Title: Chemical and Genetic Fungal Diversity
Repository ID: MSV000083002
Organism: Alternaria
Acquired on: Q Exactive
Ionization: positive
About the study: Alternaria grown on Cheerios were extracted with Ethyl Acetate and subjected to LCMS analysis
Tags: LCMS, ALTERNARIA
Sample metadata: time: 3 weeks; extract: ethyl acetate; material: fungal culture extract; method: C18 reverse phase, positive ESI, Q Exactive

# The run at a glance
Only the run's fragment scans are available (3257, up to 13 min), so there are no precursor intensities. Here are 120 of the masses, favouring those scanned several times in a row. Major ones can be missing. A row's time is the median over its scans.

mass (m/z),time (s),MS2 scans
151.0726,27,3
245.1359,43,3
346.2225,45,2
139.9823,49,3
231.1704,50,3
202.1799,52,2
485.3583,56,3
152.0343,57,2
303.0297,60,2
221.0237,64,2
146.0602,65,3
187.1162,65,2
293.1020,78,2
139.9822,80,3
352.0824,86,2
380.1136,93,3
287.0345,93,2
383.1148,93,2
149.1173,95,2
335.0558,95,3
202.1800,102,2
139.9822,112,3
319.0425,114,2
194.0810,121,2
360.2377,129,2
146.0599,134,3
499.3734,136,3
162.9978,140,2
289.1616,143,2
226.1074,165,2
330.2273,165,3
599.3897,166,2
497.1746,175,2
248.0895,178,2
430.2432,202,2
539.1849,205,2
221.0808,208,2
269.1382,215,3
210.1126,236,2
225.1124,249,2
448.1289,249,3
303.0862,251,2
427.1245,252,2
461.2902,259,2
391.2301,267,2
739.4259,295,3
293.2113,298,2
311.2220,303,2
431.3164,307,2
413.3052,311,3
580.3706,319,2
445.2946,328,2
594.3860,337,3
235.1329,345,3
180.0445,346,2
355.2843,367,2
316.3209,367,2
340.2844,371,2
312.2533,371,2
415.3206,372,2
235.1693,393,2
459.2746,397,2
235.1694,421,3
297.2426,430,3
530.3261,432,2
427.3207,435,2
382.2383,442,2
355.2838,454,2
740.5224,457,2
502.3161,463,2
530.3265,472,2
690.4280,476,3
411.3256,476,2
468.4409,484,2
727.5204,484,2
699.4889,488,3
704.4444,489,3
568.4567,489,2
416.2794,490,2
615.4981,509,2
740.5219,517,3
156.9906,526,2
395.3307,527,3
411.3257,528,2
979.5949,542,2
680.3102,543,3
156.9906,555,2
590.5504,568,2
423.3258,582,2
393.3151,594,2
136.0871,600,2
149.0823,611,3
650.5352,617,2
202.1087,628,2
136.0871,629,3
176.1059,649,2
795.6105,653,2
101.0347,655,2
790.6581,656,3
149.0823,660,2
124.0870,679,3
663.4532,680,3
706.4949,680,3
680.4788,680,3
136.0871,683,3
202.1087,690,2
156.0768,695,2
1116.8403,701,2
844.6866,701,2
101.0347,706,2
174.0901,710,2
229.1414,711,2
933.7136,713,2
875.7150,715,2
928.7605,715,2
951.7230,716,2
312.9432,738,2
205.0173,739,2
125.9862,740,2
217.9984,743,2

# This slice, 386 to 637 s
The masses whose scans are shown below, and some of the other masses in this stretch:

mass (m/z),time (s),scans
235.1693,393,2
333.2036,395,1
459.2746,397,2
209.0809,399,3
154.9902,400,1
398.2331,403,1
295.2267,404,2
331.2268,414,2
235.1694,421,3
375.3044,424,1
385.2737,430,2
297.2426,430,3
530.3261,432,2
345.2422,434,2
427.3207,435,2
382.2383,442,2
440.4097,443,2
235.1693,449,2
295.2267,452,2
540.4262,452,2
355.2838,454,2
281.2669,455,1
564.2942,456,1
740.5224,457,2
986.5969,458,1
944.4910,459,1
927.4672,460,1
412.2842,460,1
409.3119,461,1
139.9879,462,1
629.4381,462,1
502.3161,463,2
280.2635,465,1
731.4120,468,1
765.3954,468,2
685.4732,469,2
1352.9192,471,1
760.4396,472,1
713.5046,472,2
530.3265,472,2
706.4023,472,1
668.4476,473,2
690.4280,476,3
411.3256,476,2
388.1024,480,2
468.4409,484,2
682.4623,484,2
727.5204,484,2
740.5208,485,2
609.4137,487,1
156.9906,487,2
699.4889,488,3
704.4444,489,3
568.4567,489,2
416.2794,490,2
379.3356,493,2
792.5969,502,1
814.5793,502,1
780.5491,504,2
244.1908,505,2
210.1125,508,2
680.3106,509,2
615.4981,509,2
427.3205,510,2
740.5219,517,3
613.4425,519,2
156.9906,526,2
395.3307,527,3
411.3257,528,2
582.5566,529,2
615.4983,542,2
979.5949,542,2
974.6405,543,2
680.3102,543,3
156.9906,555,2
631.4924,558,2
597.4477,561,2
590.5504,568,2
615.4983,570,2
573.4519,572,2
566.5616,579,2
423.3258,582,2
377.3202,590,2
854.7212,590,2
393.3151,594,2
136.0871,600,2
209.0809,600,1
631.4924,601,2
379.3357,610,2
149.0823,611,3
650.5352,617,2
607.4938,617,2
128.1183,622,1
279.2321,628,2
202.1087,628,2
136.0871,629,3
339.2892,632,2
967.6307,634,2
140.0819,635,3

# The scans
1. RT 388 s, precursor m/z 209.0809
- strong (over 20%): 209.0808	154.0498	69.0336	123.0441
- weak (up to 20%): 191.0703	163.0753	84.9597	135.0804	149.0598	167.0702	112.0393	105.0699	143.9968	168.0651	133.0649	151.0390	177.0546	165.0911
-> The ion is C11H13O4+. (p = 1.00).
Peaks: m/z 209.0808 C11H13O4+ (precursor); m/z 191.0703 C11H11O3+ loss of H2O; m/z 177.0546 C10H9O3+ loss of CH4O; m/z 167.0702 C9H11O3+ loss of C2H2O; m/z 165.0911 C10H13O2+ loss of CO2; m/z 163.0753 C10H11O2+ loss of CH2O2; m/z 151.0390 C8H7O3+ loss of C3H6O; m/z 149.0598 C9H9O2+ loss of C2H4O2; m/z 135.0804 C9H11O+ loss of C2H2O3; m/z 133.0649 C9H9O+ loss of C2H4O3; m/z 123.0441 C7H7O2+ loss of C4H6O2; m/z 105.0699 C8H9+; m/z 69.0336 C4H5O+

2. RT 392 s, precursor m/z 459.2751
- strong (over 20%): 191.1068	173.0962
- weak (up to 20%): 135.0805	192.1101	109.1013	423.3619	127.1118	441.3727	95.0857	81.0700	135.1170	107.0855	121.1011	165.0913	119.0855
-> [M+H]+ of C27H38O6; a weak lead is CCCCOCCOCC(O)COc1ccc(C(C)(C)c2ccc(OCC3CO3)cc2)cc1 or something close to it. (p = 0.50).
Chance of each structure for C27H38O6 [M+H]+: CCCCOCCOCC(O)COc1ccc(C(C)(C)c2ccc(OCC3CO3)cc2)cc1: 16%; none of these: 84%
Peaks: m/z 191.1068 C12H15O2+; m/z 173.0962 C12H13O+; m/z 135.0805 C9H11O+; m/z 127.1118 C8H15O+; m/z 109.1013 C8H13+

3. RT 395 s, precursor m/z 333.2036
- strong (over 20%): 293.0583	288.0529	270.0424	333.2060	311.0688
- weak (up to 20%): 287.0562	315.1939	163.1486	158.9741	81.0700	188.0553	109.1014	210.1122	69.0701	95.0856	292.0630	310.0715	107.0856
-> Tentative composition C18H30NaO4+. Much of the strong signal is not assigned to this ion.

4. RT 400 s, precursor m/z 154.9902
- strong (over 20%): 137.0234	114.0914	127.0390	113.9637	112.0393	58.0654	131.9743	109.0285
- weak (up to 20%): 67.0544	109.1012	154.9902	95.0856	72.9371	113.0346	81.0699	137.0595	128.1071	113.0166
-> Likely iron adduct ion: FeC4H7N2O+. A better scan would help confirm this. (p = 0.91)

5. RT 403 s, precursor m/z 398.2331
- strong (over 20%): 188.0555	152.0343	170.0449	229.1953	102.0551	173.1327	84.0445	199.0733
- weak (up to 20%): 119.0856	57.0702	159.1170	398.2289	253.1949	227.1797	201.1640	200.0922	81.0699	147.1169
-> C24H32NO4+; most likely C24H31NO4 as [M+H]+. No structure assigned. (p = 0.85).
Chance of each structure for C24H31NO4 [M+H]+: CC=CC=CC1C=CC2CC(C)C=CC2C1(C)C(O)=C1C(=O)NC(C(C)O)C1=O (in silico): 10%; Altercrasin E, CC=CC1C=C2C=CC3CC(C)CCC3C2(C)C(=O)C12C(=O)NC(C(C)O)C2=O: 6%; none of these: 84%
Peaks: m/z 398.2289 C24H32NO4+ (precursor); m/z 253.1949 C19H25+; m/z 229.1953 C17H25+; m/z 227.1797 C17H23+; m/z 201.1640 C15H21+; m/z 200.0922 C9H14NO4+; m/z 173.1327 C13H17+; m/z 170.0449 C7H8NO4+; m/z 159.1170 C12H15+; m/z 152.0343 C7H6NO3+; m/z 147.1169 C11H15+; m/z 119.0856 C9H11+; m/z 102.0551 C4H8NO2+; m/z 84.0445 C4H6NO+; m/z 81.0699 C6H9+; m/z 57.0702 C4H9+

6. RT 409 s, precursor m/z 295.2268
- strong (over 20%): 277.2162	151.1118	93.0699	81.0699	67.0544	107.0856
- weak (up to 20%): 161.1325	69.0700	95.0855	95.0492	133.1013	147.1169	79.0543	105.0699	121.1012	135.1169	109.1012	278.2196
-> Tentatively the lipid FA 18:3;O (C18H30O3, [M+H]+). (p = 0.56).
Peaks: m/z 277.2162 C18H29O2+ loss of H2O; m/z 161.1325 C12H17+; m/z 151.1118 C10H15O+; m/z 147.1169 C11H15+; m/z 135.1169 C10H15+; m/z 133.1013 C10H13+; m/z 121.1012 C9H13+; m/z 109.1012 C8H13+; m/z 107.0856 C8H11+; m/z 105.0699 C8H9+; m/z 95.0855 C7H11+; m/z 95.0492 C6H7O+; m/z 93.0699 C7H9+; m/z 81.0699 C6H9+; m/z 79.0543 C6H7+; m/z 69.0700 C5H9+; m/z 67.0544 C5H7+

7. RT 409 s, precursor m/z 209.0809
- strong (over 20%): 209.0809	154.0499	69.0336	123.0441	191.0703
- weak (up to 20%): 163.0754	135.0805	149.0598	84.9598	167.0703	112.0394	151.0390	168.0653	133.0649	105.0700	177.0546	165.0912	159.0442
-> The ion is C11H13O4+. (p = 1.00).
Peaks: m/z 209.0809 C11H13O4+ (precursor); m/z 191.0703 C11H11O3+ loss of H2O; m/z 177.0546 C10H9O3+ loss of CH4O; m/z 167.0703 C9H11O3+ loss of C2H2O; m/z 165.0912 C10H13O2+ loss of CO2; m/z 163.0754 C10H11O2+ loss of CH2O2; m/z 159.0442 C10H7O2+; m/z 151.0390 C8H7O3+ loss of C3H6O; m/z 149.0598 C9H9O2+ loss of C2H4O2; m/z 135.0805 C9H11O+ loss of C2H2O3; m/z 133.0649 C9H9O+ loss of C2H4O3; m/z 123.0441 C7H7O2+ loss of C4H6O2; m/z 105.0700 C8H9+; m/z 69.0336 C4H5O+

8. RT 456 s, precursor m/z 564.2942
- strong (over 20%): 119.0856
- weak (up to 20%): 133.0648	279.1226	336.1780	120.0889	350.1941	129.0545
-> Tentative composition C33H42NO7+. (p = 0.60).
Peaks: m/z 279.1226 C15H19O5+; m/z 133.0648 C9H9O+; m/z 119.0856 C9H11+

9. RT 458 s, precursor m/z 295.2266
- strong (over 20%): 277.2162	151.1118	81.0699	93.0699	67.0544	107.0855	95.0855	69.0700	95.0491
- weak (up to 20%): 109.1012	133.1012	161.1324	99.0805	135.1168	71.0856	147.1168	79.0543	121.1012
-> Tentatively the lipid FA 18:3;O (C18H30O3, [M+H]+). (p = 0.56).
Peaks: m/z 277.2162 C18H29O2+ loss of H2O; m/z 161.1324 C12H17+; m/z 151.1118 C10H15O+; m/z 147.1168 C11H15+; m/z 135.1168 C10H15+; m/z 133.1012 C10H13+; m/z 121.1012 C9H13+; m/z 109.1012 C8H13+; m/z 107.0855 C8H11+; m/z 99.0805 C6H11O+; m/z 95.0855 C7H11+; m/z 95.0491 C6H7O+; m/z 93.0699 C7H9+; m/z 81.0699 C6H9+; m/z 79.0543 C6H7+; m/z 71.0856 C5H11+; m/z 69.0700 C5H9+; m/z 67.0544 C5H7+

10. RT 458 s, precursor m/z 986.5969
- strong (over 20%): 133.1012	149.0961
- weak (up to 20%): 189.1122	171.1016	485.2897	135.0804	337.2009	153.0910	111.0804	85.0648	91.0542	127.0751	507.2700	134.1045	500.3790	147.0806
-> Likely CCCc1ccc(C2OC(C(O)CO)C3OC(c4ccc(CCC)cc4)OC(CCC)C3O2)cc1 (C29H40O6, [2M+NH4]+). Another ion of the same compound would help confirm this. (p = 0.72).
Peaks: m/z 507.2700 C38H35O+; m/z 485.2897 C29H41O6+; m/z 337.2009 C19H29O5+; m/z 189.1122 C9H17O4+; m/z 171.1016 C9H15O3+; m/z 153.0910 C9H13O2+; m/z 149.0961 C10H13O+; m/z 135.0804 C9H11O+; m/z 133.1012 C10H13+; m/z 127.0751 C7H11O2+; m/z 111.0804 C7H11O+; m/z 91.0542 C7H7+ benzyl/tropylium; m/z 85.0648 C5H9O+

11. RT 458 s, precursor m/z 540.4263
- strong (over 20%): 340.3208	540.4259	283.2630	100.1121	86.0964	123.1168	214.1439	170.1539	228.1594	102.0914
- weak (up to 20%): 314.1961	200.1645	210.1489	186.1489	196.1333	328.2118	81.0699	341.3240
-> Tentative composition C31H58NO6+. (p = 0.76).
Peaks: m/z 540.4259 C31H58NO6+ (precursor); m/z 340.3208 C21H42NO2+; m/z 328.2118 C17H30NO5+; m/z 314.1961 C16H28NO5+; m/z 283.2630 C18H35O2+; m/z 228.1594 C12H22NO3+; m/z 214.1439 C11H20NO3+; m/z 210.1489 C12H20NO2+; m/z 200.1645 C11H22NO2+; m/z 196.1333 C11H18NO2+; m/z 186.1489 C10H20NO2+; m/z 170.1539 C10H20NO+; m/z 123.1168 C9H15+; m/z 102.0914 C5H12NO+; m/z 100.1121 C6H14N+; m/z 86.0964 C5H12N+; m/z 81.0699 C6H9+

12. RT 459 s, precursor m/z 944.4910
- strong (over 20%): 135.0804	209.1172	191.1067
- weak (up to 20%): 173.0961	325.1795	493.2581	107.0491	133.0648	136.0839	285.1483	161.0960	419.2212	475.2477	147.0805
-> C57H70NO11+; most likely C57H66O11 as [M+NH4]+. No structure assigned. (p = 0.85).
Chance of each structure for C57H66O11 [M+NH4]+: CC(C)(c1ccc(OCC(O)CO)cc1)c1ccc(OCC(O)COc2ccc(C(C)(C)c3ccc(OCC(O)COc4ccc(C(C)(C)c5ccc(OCC6CO6)cc5)cc4)cc3)cc2)cc1 (in silico): 16%; none of these: 84%
Peaks: m/z 493.2581 C30H37O6+; m/z 325.1795 C21H25O3+; m/z 209.1172 C12H17O3+; m/z 191.1067 C12H15O2+; m/z 173.0961 C12H13O+; m/z 135.0804 C9H11O+; m/z 133.0648 C9H9O+; m/z 107.0491 C7H7O+

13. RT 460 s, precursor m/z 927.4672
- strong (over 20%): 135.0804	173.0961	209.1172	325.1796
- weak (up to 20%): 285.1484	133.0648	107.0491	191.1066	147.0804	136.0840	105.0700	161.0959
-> Elutes with scan 12, and together they fit one molecule, C57H66O11, as [M+NH4]+ there and [M+H]+ here. So this ion is probably C57H67O11+.
Peaks: m/z 325.1796 C21H25O3+; m/z 285.1484 C18H21O3+; m/z 209.1172 C12H17O3+; m/z 191.1066 C12H15O2+; m/z 173.0961 C12H13O+; m/z 147.0804 C10H11O+; m/z 135.0804 C9H11O+; m/z 133.0648 C9H9O+; m/z 107.0491 C7H7O+

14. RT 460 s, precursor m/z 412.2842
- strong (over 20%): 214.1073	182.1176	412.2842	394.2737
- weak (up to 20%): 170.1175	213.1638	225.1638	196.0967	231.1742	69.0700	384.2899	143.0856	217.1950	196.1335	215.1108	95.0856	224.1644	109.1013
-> The ion is C26H38NO3+. (p = 0.99).
Peaks: m/z 412.2842 C26H38NO3+ (precursor); m/z 394.2737 C26H36NO2+ loss of H2O; m/z 384.2899 C25H38NO2+ loss of CO; m/z 231.1742 C16H23O+; m/z 225.1638 C17H21+; m/z 224.1644 C13H22NO2+; m/z 217.1950 C16H25+; m/z 213.1638 C16H21+; m/z 196.1335 C11H18NO2+; m/z 196.0967 C10H14NO3+; m/z 182.1176 C10H16NO2+; m/z 170.1175 C9H16NO2+; m/z 143.0856 C11H11+; m/z 109.1013 C8H13+; m/z 95.0856 C7H11+; m/z 69.0700 C5H9+

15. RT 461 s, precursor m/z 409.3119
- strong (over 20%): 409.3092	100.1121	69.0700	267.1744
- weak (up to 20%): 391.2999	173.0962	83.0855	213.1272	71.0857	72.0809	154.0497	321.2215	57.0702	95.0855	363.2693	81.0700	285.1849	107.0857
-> Neutral losses: C2H6O to 363.2693. Low-mass fragments fit 154.0497 C7H8NO3+, 107.0857 C8H11+, 100.1121 C6H14N+, 95.0855 C7H11+, 83.0855 C6H11+, 81.0700 C6H9+, 72.0809 C4H10N+, 71.0857 C5H11+, 69.0700 C5H9+, 57.0702 C4H9+.

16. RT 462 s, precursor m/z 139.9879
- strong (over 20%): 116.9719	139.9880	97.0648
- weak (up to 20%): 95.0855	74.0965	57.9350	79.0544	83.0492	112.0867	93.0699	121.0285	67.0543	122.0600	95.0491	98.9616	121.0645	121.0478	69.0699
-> Unknown.

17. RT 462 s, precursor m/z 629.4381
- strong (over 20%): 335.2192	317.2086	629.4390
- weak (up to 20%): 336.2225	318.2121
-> C36H62NaO7+; most likely C36H62O7 as [M+Na]+. No structure assigned. (p = 0.87). Class: Fatty Acyls.
Peaks: m/z 629.4390 C36H62NaO7+ (precursor); m/z 335.2192 C18H32NaO4+; m/z 317.2086 C18H30NaO3+

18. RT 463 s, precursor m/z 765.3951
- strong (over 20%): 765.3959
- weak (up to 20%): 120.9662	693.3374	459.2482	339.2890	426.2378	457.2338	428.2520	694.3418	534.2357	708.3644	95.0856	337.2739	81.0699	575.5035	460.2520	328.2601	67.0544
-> Low-mass fragments fit 95.0856 C7H11+, 81.0699 C6H9+, 67.0544 C5H7+.

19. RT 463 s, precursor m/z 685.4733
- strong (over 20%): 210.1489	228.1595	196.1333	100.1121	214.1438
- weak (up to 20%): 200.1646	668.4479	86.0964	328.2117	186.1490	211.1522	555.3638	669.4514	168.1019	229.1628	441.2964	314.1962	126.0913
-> C35H65N4O9+; most likely C35H61N3O9 as [M+NH4]+. No structure assigned. (p = 1.00). Class: Peptidomimetics.
Chance of each structure for C35H61N3O9 [M+NH4]+: Enniatin A1, CCC(C)C1C(=O)OC(C(C)C)C(=O)N(C)C(C(C)CC)C(=O)OC(C(C)C)C(=O)N(C)C(C(C)C)C(=O)OC(C(C)C)C(=O)N1C: 10%; CCC(C)C1C(=O)OC(C(C)C)C(=O)N(C)C(CC(C)C)C(=O)OC(C(C)C)C(=O)N(C)C(C(C)C)C(=O)OC(C(C)C)C(=O)N1C: 3%; none of these: 87%
Peaks: m/z 668.4479 C35H62N3O9+ loss of NH3; m/z 555.3638 C29H51N2O8+; m/z 328.2117 C17H30NO5+; m/z 228.1595 C12H22NO3+; m/z 214.1438 C11H20NO3+; m/z 210.1489 C12H20NO2+; m/z 200.1646 C11H22NO2+; m/z 196.1333 C11H18NO2+; m/z 186.1490 C10H20NO2+; m/z 100.1121 C6H14N+; m/z 86.0964 C5H12N+

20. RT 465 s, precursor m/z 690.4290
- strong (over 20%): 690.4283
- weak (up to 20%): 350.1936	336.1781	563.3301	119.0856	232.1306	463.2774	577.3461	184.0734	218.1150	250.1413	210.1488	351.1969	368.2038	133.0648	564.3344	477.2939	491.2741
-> C35H61N3NaO9+; most likely C35H61N3O9 as [M+Na]+. No structure assigned. (p = 0.90). Class: Peptidomimetics.
Peaks: m/z 690.4283 C35H61N3NaO9+ (precursor); m/z 577.3461 C29H50N2NaO8+; m/z 563.3301 C28H48N2NaO8+; m/z 477.2939 C24H42N2NaO6+; m/z 463.2774 C23H40N2NaO6+; m/z 350.1936 C17H29NNaO5+; m/z 336.1781 C16H27NNaO5+; m/z 250.1413 C12H21NNaO3+; m/z 232.1306 C12H19NNaO2+; m/z 218.1150 C11H17NNaO2+; m/z 210.1488 C12H20NO2+; m/z 133.0648 C9H9O+; m/z 119.0856 C9H11+

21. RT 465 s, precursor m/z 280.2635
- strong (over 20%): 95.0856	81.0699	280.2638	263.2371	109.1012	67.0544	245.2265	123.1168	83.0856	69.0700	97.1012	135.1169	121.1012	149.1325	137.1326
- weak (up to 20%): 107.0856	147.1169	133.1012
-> Tentatively the lipid FA 18:2 amide (C18H33NO, [M+H]+). (p = 0.66).
Peaks: m/z 280.2638 C18H34NO+ (precursor); m/z 263.2371 C18H31O+ loss of NH3; m/z 245.2265 C18H29+ loss of H2O + NH3; m/z 149.1325 C11H17+; m/z 147.1169 C11H15+; m/z 137.1326 C10H17+; m/z 135.1169 C10H15+; m/z 133.1012 C10H13+; m/z 123.1168 C9H15+; m/z 121.1012 C9H13+; m/z 109.1012 C8H13+; m/z 107.0856 C8H11+; m/z 97.1012 C7H13+; m/z 95.0856 C7H11+; m/z 83.0856 C6H11+; m/z 81.0699 C6H9+; m/z 69.0700 C5H9+; m/z 67.0544 C5H7+

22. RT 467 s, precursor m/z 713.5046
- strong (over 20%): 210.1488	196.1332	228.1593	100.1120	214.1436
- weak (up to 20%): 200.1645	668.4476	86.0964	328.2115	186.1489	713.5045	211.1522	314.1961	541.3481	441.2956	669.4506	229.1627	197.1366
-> Neutral losses: C2H7N to 668.4476. Low-mass fragments fit 100.1120 C6H14N+, 86.0964 C5H12N+. Formula candidates: C37H69N4O9+, score 0.13.

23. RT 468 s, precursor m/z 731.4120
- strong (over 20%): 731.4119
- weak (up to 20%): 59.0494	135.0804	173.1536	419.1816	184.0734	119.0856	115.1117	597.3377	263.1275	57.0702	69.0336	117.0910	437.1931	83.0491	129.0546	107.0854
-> Low-mass fragments fit 173.1536 C10H21O2+, 135.0804 C9H11O+, 129.0546 C6H9O3+, 119.0856 C9H11+, 117.0910 C6H13O2+, 115.1117 C7H15O+, 107.0854 C8H11+, 83.0491 C5H7O+, 69.0336 C4H5O+, 59.0494 C3H7O+, 57.0702 C4H9+. Formula candidates: C39H59N2O11+, score 0.11.

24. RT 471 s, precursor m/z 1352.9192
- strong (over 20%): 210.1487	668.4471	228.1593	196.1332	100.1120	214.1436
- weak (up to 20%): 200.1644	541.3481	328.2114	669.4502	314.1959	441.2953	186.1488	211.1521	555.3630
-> [2M+NH4]+ of C35H61N3O9; a weak lead is CCC(C)C1C(=O)OC(C(C)C)C(=O)N(C)C(CC(C)C)C(=O)OC(C(C)C)C(=O)N(C)C(C(C)C)C(=O)OC(C(C)C)C(=O)N1C or something close to it. Another ion of the same compound would help confirm this. (p = 0.52).
Peaks: m/z 441.2953 C23H41N2O6+; m/z 328.2114 C17H30NO5+; m/z 314.1959 C16H28NO5+; m/z 228.1593 C12H22NO3+; m/z 214.1436 C11H20NO3+; m/z 210.1487 C12H20NO2+; m/z 200.1644 C11H22NO2+; m/z 196.1332 C11H18NO2+; m/z 186.1488 C10H20NO2+; m/z 100.1120 C6H14N+

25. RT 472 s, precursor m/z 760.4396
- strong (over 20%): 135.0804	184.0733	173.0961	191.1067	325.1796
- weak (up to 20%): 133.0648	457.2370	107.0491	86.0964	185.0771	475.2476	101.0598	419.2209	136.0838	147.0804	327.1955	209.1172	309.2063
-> Low-mass fragments fit 135.0804 C9H11O+, 107.0491 C7H7O+, 101.0598 C5H9O2+, 86.0964 C5H12N+.

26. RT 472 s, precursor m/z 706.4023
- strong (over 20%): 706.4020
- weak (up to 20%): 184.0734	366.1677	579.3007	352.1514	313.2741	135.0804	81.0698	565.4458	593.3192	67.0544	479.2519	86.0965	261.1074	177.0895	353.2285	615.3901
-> Elutes with scan 19, and together they fit one molecule, C35H61N3O9, as [M+NH4]+ there and [M+K]+ here. From this scan alone: Low-mass fragments fit 135.0804 C9H11O+, 86.0965 C5H12N+, 81.0698 C6H9+, 67.0544 C5H7+.

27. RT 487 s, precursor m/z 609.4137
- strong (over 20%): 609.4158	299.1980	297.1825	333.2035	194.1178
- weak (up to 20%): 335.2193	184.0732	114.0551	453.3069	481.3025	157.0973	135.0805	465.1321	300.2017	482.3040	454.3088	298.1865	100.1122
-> Low-mass fragments fit 157.0973 C7H13N2O2+, 135.0805 C9H11O+, 114.0551 C5H8NO2+, 100.1122 C6H14N+.

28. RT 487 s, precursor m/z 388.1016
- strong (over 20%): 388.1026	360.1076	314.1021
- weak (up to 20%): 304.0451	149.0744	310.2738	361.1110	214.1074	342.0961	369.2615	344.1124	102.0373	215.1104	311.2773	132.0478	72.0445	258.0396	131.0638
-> Tentative composition C19H18NO8+. (p = 0.68).
Chance of each structure for C19H17NO8 [M+H]+: CCCCc1c(O)c2c(c(O)c1OC)C(=O)c1[nH]c(C(=O)O)cc(=O)c1C2=O: 18%; Phomazarin, CCCCc1c(OC)cc(O)c2c1C(=O)c1[nH]c(C(=O)O)c(O)c(=O)c1C2=O: 15%; CCCCc1cc2c(c(O)c1OC)C(=O)c1nc(C(=O)O)c(O)c(O)c1C2=O: 4%; none of these: 63%
Peaks: m/z 388.1026 C19H18NO8+ (precursor); m/z 360.1076 C18H18NO7+ loss of CO; m/z 344.1124 C18H18NO6+ loss of CO2; m/z 342.0961 C18H16NO6+ loss of CH2O2; m/z 314.1021 C17H16NO5+ loss of C2H2O3; m/z 304.0451 C14H10NO7+ loss of C5H8O; m/z 72.0445 C3H6NO+

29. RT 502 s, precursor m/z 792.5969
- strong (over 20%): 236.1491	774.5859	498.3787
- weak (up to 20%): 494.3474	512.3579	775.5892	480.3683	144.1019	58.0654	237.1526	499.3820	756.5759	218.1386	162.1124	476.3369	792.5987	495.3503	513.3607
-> Neutral losses: H2O to 774.5859. Low-mass fragments fit 144.1019 C7H14NO2+, 58.0654 C3H8N+.

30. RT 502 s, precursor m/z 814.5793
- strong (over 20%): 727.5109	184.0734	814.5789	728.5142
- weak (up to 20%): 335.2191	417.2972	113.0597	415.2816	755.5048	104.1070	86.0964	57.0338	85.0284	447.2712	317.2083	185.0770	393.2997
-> Low-mass fragments fit 113.0597 C6H9O2+, 104.1070 C5H14NO+, 86.0964 C5H12N+, 85.0284 C4H5O2+, 57.0338 C3H5O+.

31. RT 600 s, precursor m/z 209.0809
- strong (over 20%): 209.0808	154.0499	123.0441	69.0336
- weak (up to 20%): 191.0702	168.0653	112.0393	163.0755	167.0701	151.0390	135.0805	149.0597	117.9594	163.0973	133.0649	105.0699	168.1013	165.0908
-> The ion is C11H13O4+.

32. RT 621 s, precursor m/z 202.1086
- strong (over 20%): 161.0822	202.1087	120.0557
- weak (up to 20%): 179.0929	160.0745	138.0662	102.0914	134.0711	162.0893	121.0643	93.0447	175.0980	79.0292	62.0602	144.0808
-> The ion is C10H12N5+. (p = 0.99).
Peaks: m/z 202.1087 C10H12N5+ (precursor); m/z 161.0822 C8H9N4+ loss of C2H3N; m/z 160.0745 C8H8N4+•; m/z 134.0711 C7H8N3+ loss of C3H4N2; m/z 120.0557 C6H6N3+ loss of C4H6N2; m/z 93.0447 C5H5N2+

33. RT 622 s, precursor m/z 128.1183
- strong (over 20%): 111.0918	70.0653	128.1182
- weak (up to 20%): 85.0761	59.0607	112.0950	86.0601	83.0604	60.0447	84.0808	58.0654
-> The ion is C6H14N3+. (p = 1.00).
Chance of each structure for C6H13N3 [M+H]+: 2-(2-methyl-4,5-dihydroimidazol-1-yl)ethanamine, CC1=NCCN1CCN: 10%; none of these: 90%
Peaks: m/z 128.1182 C6H14N3+ (precursor); m/z 111.0918 C6H11N2+ loss of NH3; m/z 85.0761 C4H9N2+ loss of C2H5N; m/z 70.0653 C4H8N+ loss of C2H6N2; m/z 59.0607 C2H7N2+ loss of C4H7N

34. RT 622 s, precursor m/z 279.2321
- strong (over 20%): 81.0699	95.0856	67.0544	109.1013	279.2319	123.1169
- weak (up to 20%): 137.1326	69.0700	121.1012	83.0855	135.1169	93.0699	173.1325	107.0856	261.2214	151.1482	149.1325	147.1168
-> The ion is C18H31O2+. (p = 1.00). Class: Fatty Acyls.
Peaks: m/z 279.2319 C18H31O2+ (precursor); m/z 261.2214 C18H29O+ loss of H2O; m/z 151.1482 C11H19+; m/z 149.1325 C11H17+; m/z 147.1168 C11H15+; m/z 137.1326 C10H17+; m/z 135.1169 C10H15+; m/z 123.1169 C9H15+; m/z 121.1012 C9H13+; m/z 109.1013 C8H13+; m/z 107.0856 C8H11+; m/z 95.0856 C7H11+; m/z 93.0699 C7H9+; m/z 83.0855 C6H11+; m/z 81.0699 C6H9+; m/z 69.0700 C5H9+; m/z 67.0544 C5H7+

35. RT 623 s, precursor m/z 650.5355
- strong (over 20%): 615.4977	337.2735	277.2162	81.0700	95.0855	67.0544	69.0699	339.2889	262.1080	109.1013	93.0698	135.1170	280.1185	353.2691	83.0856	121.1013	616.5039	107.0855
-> The ion is C39H72NO6+. (p = 0.98). Class: Glycerolipids.
Peaks: m/z 615.4977 C39H67O5+ loss of H2O + NH3; m/z 353.2691 C21H37O4+; m/z 339.2889 C21H39O3+; m/z 337.2735 C21H37O3+; m/z 280.1185 C14H18NO5+; m/z 277.2162 C18H29O2+; m/z 262.1080 C14H16NO4+; m/z 135.1170 C10H15+; m/z 121.1013 C9H13+; m/z 109.1013 C8H13+; m/z 107.0855 C8H11+; m/z 95.0855 C7H11+; m/z 93.0698 C7H9+; m/z 83.0856 C6H11+; m/z 81.0700 C6H9+; m/z 69.0699 C5H9+; m/z 67.0544 C5H7+

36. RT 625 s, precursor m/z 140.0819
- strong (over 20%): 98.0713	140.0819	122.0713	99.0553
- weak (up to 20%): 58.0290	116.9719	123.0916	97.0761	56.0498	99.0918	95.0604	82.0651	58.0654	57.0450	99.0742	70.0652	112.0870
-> The ion is C6H10N3O+. (p = 0.99).
Peaks: m/z 140.0819 C6H10N3O+ (precursor); m/z 122.0713 C6H8N3+ loss of H2O; m/z 99.0553 C4H7N2O+ loss of C2H3N; m/z 98.0713 C4H8N3+ loss of C2H2O; m/z 97.0761 C5H9N2+ loss of HNCO; m/z 95.0604 C5H7N2+ loss of CH3NO; m/z 58.0290 C2H4NO+ loss of C4H6N2; m/z 56.0498 C3H6N+ loss of C3H4N2O

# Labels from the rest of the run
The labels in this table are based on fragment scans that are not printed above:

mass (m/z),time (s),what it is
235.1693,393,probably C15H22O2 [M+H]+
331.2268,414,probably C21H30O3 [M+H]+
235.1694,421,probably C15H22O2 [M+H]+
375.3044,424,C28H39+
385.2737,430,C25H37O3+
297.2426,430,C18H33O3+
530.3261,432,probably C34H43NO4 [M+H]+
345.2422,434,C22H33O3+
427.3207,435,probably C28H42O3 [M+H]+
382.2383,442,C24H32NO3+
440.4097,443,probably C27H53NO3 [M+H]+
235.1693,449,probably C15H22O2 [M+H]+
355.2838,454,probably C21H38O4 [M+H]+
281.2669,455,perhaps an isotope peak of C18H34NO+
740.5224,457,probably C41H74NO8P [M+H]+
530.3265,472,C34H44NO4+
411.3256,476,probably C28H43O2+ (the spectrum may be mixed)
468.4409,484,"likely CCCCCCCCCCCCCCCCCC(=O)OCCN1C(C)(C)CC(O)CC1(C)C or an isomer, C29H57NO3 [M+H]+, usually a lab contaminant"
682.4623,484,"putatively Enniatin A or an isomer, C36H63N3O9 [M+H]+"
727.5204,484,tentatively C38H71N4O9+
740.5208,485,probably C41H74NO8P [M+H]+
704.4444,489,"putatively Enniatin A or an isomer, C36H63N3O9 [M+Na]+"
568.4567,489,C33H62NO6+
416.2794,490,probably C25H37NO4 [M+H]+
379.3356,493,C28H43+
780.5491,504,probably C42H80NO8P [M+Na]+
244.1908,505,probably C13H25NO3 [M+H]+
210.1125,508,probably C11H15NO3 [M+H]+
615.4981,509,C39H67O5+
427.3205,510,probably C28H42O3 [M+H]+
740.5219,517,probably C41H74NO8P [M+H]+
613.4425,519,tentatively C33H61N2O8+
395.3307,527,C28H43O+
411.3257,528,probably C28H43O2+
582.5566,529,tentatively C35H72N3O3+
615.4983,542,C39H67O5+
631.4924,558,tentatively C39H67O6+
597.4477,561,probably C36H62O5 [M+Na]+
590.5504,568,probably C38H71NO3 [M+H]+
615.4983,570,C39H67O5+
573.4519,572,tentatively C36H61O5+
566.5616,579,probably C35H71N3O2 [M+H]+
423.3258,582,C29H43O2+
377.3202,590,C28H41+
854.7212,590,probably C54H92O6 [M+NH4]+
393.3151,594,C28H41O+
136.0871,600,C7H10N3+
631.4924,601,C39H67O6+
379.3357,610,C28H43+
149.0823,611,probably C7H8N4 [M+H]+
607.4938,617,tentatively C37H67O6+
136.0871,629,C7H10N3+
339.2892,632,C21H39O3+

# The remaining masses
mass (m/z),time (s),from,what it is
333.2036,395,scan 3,tentatively C18H30NaO4+ (the spectrum may be mixed)
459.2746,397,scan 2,"tentatively CCCCOCCOCC(O)COc1ccc(C(C)(C)c2ccc(OCC3CO3)cc2)cc1 or an isomer, C27H38O6 [M+H]+, usually a lab contaminant"
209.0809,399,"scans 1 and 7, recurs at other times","C11H13O4+ (perhaps background, or a peak's tail)"
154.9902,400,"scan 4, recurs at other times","probably an iron adduct ion (perhaps background, or a peak's tail)"
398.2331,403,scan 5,probably C24H31NO4 [M+H]+
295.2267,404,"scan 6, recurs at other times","tentatively FA 18:3;O, C18H30O3 [M+H]+ (perhaps background, or a peak's tail)"
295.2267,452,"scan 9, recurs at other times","tentatively FA 18:3;O, C18H30O3 [M+H]+ (perhaps background, or a peak's tail)"
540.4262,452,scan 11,tentatively C31H58NO6+
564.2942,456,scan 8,tentatively C33H42NO7+
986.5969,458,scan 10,"likely CCCc1ccc(C2OC(C(O)CO)C3OC(c4ccc(CCC)cc4)OC(CCC)C3O2)cc1, C29H40O6 [2M+NH4]+"
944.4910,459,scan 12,probably C57H66O11 [M+NH4]+
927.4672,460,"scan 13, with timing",probably [M+H]+ of the molecule that gives 944.4910 (C57H66O11)
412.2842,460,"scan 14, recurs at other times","C26H38NO3+ (perhaps background, or a peak's tail)"
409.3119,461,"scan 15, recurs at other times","unknown (perhaps background, or a peak's tail)"
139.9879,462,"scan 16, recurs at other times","unknown (perhaps background, or a peak's tail)"
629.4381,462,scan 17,probably C36H62O7 [M+Na]+
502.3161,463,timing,probably [M+NH4]+ of the molecule that gives 986.5969 (C29H40O6)
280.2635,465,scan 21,"tentatively FA 18:2 amide, C18H33NO [M+H]+"
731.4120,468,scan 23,unknown
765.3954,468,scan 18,unknown
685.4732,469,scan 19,probably C35H61N3O9 [M+NH4]+
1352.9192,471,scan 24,"tentatively CCC(C)C1C(=O)OC(C(C)C)C(=O)N(C)C(CC(C)C)C(=O)OC(C(C)C)C(=O)N(C)C(C(C)C)C(=O)OC(C(C)C)C(=O)N1C or an isomer, C35H61N3O9 [2M+NH4]+"
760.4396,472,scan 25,unknown
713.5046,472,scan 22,unknown
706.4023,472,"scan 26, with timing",probably [M+K]+ of the molecule that gives 685.4732 (C35H61N3O9)
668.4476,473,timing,probably [M+H]+ of the molecule that gives 1352.9192 (C35H61N3O9)
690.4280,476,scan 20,probably C35H61N3O9 [M+Na]+
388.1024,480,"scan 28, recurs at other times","tentatively C19H18NO8+ (perhaps background, or a peak's tail)"
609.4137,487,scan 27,unknown
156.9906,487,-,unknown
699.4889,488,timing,probably [M+NH4]+ of the molecule that gives 682.4623 (putatively Enniatin A or an isomer)
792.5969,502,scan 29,unknown
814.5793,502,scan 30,unknown
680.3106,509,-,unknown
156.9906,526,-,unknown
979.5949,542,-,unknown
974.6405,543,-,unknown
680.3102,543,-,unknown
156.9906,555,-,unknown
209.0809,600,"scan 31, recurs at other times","probably C11H13O4+ (perhaps background, or a peak's tail)"
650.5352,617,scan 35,C39H72NO6+
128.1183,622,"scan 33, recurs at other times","C6H14N3+ (perhaps background, or a peak's tail)"
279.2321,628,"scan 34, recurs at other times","C18H31O2+ (perhaps background, or a peak's tail)"
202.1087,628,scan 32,C10H12N5+
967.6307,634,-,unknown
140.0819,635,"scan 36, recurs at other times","C6H10N3O+ (perhaps background, or a peak's tail)"

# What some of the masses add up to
- At 458 s, 2 masses probably come from one molecule, likely CCCc1ccc(C2OC(C(O)CO)C3OC(c4ccc(CCC)cc4)OC(CCC)C3O2)cc1 (C29H40O6): 986.5969 [2M+NH4]+ and 502.3161 [M+NH4]+.
- At 459 s, 2 masses probably come from one molecule, C57H66O11: 944.4910 [M+NH4]+ and 927.4672 [M+H]+.
- At 469 s, 2 masses probably come from one molecule, C35H61N3O9: 685.4732 [M+NH4]+ and 706.4023 [M+K]+.
- At 471 s, 2 masses probably come from one molecule, tentatively CCC(C)C1C(=O)OC(C(C)C)C(=O)N(C)C(CC(C)C)C(=O)OC(C(C)C)C(=O)N(C)C(C(C)C)C(=O)OC(C(C)C)C(=O)N1C or an isomer (C35H61N3O9): 1352.9192 [2M+NH4]+ and 668.4476 [M+H]+.
- At 484 s, 2 masses probably come from one molecule, putatively Enniatin A or an isomer (C36H63N3O9): 682.4623 [M+H]+ and 699.4889 [M+NH4]+.